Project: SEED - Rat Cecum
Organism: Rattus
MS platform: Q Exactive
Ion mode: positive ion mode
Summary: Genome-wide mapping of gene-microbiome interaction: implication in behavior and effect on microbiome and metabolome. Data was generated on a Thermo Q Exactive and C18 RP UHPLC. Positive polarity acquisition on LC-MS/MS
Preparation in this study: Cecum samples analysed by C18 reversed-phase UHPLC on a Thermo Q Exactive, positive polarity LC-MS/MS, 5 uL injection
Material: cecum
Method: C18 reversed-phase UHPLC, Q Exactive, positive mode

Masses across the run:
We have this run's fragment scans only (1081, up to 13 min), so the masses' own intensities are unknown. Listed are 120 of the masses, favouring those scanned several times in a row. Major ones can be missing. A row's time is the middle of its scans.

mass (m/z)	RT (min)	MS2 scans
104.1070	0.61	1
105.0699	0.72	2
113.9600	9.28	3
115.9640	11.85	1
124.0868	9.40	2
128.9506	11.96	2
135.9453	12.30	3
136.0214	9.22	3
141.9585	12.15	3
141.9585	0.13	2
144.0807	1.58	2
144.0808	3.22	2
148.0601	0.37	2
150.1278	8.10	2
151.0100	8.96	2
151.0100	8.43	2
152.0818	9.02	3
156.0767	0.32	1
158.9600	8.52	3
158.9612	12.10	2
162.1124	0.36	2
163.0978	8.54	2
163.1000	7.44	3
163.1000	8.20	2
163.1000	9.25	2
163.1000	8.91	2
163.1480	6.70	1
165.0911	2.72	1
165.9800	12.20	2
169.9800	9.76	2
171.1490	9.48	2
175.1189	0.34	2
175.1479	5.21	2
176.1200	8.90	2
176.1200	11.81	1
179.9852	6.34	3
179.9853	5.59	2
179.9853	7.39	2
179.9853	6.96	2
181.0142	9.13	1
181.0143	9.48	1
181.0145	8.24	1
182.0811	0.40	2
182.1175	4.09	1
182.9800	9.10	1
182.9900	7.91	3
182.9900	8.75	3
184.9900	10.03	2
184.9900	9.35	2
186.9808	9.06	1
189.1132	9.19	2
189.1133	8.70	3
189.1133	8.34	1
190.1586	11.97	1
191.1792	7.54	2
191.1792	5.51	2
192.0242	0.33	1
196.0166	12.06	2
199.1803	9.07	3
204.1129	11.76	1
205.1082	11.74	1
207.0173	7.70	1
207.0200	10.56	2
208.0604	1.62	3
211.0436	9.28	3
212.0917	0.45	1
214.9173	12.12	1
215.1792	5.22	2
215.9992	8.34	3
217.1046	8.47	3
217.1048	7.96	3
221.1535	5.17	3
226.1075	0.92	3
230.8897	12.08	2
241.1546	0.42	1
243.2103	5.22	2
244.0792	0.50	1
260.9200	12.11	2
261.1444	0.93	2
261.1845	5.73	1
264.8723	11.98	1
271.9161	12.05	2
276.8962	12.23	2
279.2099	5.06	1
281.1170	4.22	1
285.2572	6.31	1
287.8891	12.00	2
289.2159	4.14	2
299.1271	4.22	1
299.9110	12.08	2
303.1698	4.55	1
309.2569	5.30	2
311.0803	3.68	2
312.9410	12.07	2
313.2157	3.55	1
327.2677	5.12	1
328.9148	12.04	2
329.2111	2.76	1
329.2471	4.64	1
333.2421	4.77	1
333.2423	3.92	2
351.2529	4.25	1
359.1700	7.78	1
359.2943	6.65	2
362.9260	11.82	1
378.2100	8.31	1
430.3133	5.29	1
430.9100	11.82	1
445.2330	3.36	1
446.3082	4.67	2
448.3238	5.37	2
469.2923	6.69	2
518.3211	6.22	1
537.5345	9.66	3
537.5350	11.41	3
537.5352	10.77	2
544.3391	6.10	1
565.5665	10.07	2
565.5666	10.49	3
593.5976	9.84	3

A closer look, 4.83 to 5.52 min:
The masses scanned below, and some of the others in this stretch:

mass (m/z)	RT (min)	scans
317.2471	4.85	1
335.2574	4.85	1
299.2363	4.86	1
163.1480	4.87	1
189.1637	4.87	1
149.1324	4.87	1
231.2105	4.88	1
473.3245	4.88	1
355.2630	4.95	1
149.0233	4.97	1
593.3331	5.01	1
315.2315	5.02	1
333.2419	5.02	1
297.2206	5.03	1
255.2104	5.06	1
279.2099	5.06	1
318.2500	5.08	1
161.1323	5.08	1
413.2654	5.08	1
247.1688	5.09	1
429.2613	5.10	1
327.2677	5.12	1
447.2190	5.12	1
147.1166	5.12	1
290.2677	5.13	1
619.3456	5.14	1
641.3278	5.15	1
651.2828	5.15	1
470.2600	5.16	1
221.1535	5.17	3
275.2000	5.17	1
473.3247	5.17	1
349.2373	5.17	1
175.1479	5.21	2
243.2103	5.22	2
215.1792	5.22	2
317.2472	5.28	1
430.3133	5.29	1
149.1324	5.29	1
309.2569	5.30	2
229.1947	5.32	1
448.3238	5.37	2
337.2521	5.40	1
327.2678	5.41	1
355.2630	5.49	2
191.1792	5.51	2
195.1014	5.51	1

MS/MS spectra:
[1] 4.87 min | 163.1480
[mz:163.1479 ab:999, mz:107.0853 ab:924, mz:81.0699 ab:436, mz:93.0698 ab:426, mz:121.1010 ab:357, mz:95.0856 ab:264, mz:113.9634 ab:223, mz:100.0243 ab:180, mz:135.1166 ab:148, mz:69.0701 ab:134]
Fragment formulas: 107.0853 C8H11+, 93.0698 C7H9+, 81.0699 C6H9+. The ion is C12H19+.

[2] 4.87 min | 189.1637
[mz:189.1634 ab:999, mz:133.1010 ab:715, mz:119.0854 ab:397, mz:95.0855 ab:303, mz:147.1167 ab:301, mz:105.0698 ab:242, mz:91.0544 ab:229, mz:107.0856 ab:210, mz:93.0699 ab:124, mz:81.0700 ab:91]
Fragment formulas: 133.1010 C10H13+, 119.0854 C9H11+. The ion is C14H21+.

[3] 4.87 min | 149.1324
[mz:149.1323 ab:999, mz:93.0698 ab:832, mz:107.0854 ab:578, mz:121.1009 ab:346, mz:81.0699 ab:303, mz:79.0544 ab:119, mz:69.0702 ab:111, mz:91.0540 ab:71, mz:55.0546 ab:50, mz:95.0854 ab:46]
Fragments: 121.1009 C9H13+, 107.0854 C8H11+, 93.0698 C7H9+, 81.0699 C6H9+. The ion is C11H17+.

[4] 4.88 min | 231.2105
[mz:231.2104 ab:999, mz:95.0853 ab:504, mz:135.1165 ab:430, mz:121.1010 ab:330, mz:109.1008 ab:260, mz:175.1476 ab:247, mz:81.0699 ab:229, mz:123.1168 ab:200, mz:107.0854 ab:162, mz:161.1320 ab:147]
Peaks explained: 135.1165 C10H15+, 95.0853 C7H11+. The ion is C17H27+.

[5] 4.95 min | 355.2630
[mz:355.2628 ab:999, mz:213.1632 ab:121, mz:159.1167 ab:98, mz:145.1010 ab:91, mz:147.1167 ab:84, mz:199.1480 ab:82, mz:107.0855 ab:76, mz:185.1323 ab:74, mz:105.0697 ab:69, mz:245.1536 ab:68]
The ion is C24H35O2+. Likely class: Steroids and steroid derivatives.

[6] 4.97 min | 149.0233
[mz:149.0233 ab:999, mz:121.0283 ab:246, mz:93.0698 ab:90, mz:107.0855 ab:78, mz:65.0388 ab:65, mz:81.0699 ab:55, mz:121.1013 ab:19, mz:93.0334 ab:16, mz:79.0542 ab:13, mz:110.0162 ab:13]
The ion is C8H5O3+.

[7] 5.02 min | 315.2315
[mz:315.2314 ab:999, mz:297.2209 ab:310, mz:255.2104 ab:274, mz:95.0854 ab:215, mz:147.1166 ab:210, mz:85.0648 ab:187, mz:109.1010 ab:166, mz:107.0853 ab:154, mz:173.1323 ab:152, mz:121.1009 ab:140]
Assigned product ions: 297.2209 C21H29O+, 255.2104 C19H27+, 147.1166 C11H15+, 109.1010 C8H13+, 95.0854 C7H11+, 85.0648 C5H9O+. The ion is C21H31O2+. Likely class: Steroids and steroid derivatives.

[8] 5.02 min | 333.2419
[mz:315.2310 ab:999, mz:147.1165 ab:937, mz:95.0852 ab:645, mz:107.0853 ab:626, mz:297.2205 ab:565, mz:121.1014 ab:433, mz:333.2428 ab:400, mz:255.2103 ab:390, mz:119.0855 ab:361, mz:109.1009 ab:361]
Assigned ions: 315.2310 C21H31O2+, 297.2205 C21H29O+, 147.1165 C11H15+, 121.1014 C9H13+, 107.0853 C8H11+, 95.0852 C7H11+. C21H33O3+; most likely C21H32O3 as [M+H]+. No structure assigned.
Candidates for C21H32O3 [M+H]+, with the chance of each:
0.24 Alfaxalone, CC(=O)C1CCC2C3CCC4CC(O)CCC4(C)C3C(=O)CC12C
0.06 CC(=O)C1CCC2C3CCC4CCC(O)CC4(C)C3C(=O)CC12C
0.05 CC(=O)C1CCC2C3CCC4CCCC(O)C4(C)C3C(=O)CC12C
0.05 CC(=O)C1CCC2C3CCC4CC(O)C(=O)CC4(C)C3CCC12C
0.03 CC(=O)C1CCC2(C)C(CCC3C4CCC(=O)OC4(C)CCC32)C1 (in silico)
0.57 none of these

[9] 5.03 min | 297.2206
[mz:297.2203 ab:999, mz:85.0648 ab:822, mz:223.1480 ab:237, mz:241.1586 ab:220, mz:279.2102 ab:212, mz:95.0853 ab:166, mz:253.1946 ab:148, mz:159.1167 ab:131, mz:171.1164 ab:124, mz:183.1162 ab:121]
Elutes with scan 8, and together they fit one molecule, C21H32O3, as [M+H]+ there and [M+H-2H2O]+ here. That would make the ion C21H29O+.

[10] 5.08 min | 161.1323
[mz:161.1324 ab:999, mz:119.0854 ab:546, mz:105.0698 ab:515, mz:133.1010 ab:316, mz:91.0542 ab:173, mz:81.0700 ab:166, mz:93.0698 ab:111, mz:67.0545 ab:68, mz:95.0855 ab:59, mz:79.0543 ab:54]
Fragments: 133.1010 C10H13+, 119.0854 C9H11+, 105.0698 C8H9+. The ion is C12H17+.

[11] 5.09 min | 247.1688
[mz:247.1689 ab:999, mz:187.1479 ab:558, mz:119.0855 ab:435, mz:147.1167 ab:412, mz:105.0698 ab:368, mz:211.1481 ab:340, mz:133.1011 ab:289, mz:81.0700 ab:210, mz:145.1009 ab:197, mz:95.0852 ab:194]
Fragments: 187.1479 C14H19+, 147.1167 C11H15+, 119.0855 C9H11+, 105.0698 C8H9+. The ion is C16H23O2+.

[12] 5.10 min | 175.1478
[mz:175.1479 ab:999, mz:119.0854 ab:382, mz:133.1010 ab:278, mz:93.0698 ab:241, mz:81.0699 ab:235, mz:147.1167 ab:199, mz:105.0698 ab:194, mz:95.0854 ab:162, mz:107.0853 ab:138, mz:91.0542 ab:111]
Peaks explained: 133.1010 C10H13+, 119.0854 C9H11+. The ion is C13H19+.

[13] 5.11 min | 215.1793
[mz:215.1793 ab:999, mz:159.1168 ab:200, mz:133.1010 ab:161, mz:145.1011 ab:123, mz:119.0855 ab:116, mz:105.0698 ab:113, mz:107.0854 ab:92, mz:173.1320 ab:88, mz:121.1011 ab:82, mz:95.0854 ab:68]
The ion is C16H23+.

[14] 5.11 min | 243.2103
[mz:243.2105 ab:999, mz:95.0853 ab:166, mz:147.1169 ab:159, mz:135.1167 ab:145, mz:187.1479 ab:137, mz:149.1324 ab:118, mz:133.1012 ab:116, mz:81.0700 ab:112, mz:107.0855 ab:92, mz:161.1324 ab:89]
The ion is C18H27+.

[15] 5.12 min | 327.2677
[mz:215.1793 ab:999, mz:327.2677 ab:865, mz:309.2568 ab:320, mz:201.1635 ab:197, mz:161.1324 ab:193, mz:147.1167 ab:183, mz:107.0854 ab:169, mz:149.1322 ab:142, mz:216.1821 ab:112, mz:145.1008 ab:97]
Assigned ions: 309.2568 C23H33+, 215.1793 C16H23+, 201.1635 C15H21+, 161.1324 C12H17+, 147.1167 C11H15+, 107.0854 C8H11+. The ion is C23H35O+. Likely class: Steroids and steroid derivatives.

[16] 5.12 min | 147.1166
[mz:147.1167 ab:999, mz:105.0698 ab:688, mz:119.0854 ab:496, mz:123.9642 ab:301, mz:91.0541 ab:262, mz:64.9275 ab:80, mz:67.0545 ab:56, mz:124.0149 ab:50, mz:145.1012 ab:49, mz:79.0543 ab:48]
Assigned product ions: 119.0854 C9H11+, 105.0698 C8H9+, 91.0541 C7H7+, 79.0543 C6H7+, 67.0545 C5H7+. The ion is C11H15+.

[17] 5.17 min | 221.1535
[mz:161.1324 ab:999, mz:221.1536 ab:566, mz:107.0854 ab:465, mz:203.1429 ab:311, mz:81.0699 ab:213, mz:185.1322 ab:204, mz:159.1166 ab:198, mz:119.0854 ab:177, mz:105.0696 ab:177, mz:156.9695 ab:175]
Assigned ions: 203.1429 C14H19O+, 161.1324 C12H17+, 107.0854 C8H11+. The ion is C14H21O2+.

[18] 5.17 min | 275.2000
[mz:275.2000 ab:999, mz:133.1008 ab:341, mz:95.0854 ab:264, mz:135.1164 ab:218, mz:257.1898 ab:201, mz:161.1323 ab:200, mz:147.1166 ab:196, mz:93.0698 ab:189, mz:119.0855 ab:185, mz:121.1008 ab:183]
Assigned product ions: 133.1008 C10H13+, 95.0854 C7H11+. The ion is C18H27O2+.

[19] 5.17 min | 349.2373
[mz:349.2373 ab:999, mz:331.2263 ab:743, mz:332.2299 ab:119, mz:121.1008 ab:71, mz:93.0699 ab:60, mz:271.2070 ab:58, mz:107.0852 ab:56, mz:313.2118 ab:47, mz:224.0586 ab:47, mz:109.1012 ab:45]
Assigned product ions: 331.2263 C21H31O3+, 121.1008 C9H13+, 109.1012 C8H13+, 107.0852 C8H11+, 93.0699 C7H9+. C21H33O4+; most likely C21H32O4 as [M+H]+. No structure assigned.
Candidates for C21H32O4 [M+H]+, with the chance of each:
0.40 Alfadolone, CC12CC(=O)C3C(CCC4CC(O)CCC43C)C1CCC2C(=O)CO
0.06 CC(=O)C1(O)CCC2C3CCC4CC(O)CCC4(C)C3C(=O)CC21C
0.54 none of these

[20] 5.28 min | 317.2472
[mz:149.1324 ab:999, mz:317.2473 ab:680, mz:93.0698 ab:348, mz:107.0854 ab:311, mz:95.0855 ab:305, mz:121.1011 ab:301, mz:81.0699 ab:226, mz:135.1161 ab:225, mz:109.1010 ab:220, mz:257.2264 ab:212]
Assigned ions: 149.1324 C11H17+, 121.1011 C9H13+, 107.0854 C8H11+, 95.0855 C7H11+, 93.0698 C7H9+, 81.0699 C6H9+. The ion is C21H33O2+.

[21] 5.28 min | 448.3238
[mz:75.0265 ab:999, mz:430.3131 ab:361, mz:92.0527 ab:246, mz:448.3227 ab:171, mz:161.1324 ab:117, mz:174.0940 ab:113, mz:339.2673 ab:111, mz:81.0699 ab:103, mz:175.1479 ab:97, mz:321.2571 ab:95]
Peaks explained: 430.3131 C27H44NOS+, 339.2673 C24H35O+, 174.0940 C8H16NOS+, 161.1324 C12H17+, 92.0527 C3H10NS+, 75.0265 C3H7S+. Level 3: related to the [M+H-H2O]+ ion of Met-HDCA, CSCCC(NC(=O)CCC(C)C1CCC2C3CC(O)C4CC(O)CCC4(C)C3CCC12C)C(=O)O, with -C2H2O2 (-58.0055 Da). That gives C27H46NO2S+. The link is tentative.

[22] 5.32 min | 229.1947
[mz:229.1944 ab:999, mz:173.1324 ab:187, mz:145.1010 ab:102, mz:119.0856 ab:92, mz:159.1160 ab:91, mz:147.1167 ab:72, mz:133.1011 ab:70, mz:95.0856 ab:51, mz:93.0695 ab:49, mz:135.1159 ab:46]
Peaks explained: 173.1324 C13H17+, 159.1160 C12H15+, 145.1010 C11H13+, 119.0856 C9H11+. The ion is C17H25+.

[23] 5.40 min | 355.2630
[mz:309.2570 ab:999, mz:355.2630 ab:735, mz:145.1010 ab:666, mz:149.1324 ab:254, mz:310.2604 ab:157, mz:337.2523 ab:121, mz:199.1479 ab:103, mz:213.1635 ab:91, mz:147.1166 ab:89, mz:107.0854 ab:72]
Fragment formulas: 337.2523 C24H33O+, 309.2570 C23H33+, 213.1635 C16H21+, 199.1479 C15H19+, 149.1324 C11H17+, 145.1010 C11H13+. The ion is C24H35O2+. Likely class: Steroids and steroid derivatives.

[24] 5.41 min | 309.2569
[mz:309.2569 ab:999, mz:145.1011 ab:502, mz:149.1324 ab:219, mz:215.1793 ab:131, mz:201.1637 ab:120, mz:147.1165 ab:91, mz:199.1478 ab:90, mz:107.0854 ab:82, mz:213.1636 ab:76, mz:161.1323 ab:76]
The ion is C23H33+. Possibly formed in the source.

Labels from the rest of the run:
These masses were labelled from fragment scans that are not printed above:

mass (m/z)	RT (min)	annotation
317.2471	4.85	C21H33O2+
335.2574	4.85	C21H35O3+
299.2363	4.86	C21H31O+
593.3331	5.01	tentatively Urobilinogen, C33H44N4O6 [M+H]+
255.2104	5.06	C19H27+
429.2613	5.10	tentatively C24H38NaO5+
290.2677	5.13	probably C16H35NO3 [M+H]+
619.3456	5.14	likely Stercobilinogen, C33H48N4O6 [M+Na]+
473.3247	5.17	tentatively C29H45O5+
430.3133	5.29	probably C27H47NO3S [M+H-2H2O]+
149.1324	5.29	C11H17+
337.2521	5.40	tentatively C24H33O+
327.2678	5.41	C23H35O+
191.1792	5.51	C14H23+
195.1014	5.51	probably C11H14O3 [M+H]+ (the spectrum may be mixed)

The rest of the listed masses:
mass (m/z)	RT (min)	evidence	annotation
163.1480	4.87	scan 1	C12H19+
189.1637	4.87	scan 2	C14H21+
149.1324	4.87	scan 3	C11H17+
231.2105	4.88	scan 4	C17H27+
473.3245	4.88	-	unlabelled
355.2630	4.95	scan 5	C24H35O2+
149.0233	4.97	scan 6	C8H5O3+
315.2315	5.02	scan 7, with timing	probably [M+H-H2O]+ of the molecule that gives 333.2419 (C21H32O3)
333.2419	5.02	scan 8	probably C21H32O3 [M+H]+
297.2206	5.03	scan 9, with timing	probably [M+H-2H2O]+ of the molecule that gives 333.2419 (C21H32O3)
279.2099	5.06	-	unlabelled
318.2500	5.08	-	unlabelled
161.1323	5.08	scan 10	C12H17+
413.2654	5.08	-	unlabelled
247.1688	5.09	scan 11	C16H23O2+
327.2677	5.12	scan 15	C23H35O+
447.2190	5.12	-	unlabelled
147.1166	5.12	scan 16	C11H15+
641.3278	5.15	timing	probably [M+2Na-H]+ of the molecule that gives 619.3456 (likely Stercobilinogen)
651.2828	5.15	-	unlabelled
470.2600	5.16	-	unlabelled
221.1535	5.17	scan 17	C14H21O2+
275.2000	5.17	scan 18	C18H27O2+
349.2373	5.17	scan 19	probably C21H32O4 [M+H]+
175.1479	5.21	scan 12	C13H19+
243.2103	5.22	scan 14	C18H27+
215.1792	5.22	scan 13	C16H23+
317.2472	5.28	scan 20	C21H33O2+
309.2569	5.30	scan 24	probably C23H33+
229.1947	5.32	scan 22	C17H25+
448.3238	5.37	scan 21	C27H46NO2S+
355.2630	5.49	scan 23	C24H35O2+

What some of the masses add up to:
- At 5.02 min, 3 masses probably come from one molecule, C21H32O3: 333.2419 [M+H]+, 315.2315 [M+H-H2O]+ and 297.2206 [M+H-2H2O]+.
- At 5.14 min, 2 masses probably come from one molecule, likely Stercobilinogen (C33H48N4O6): 619.3456 [M+Na]+ and 641.3278 [M+2Na-H]+.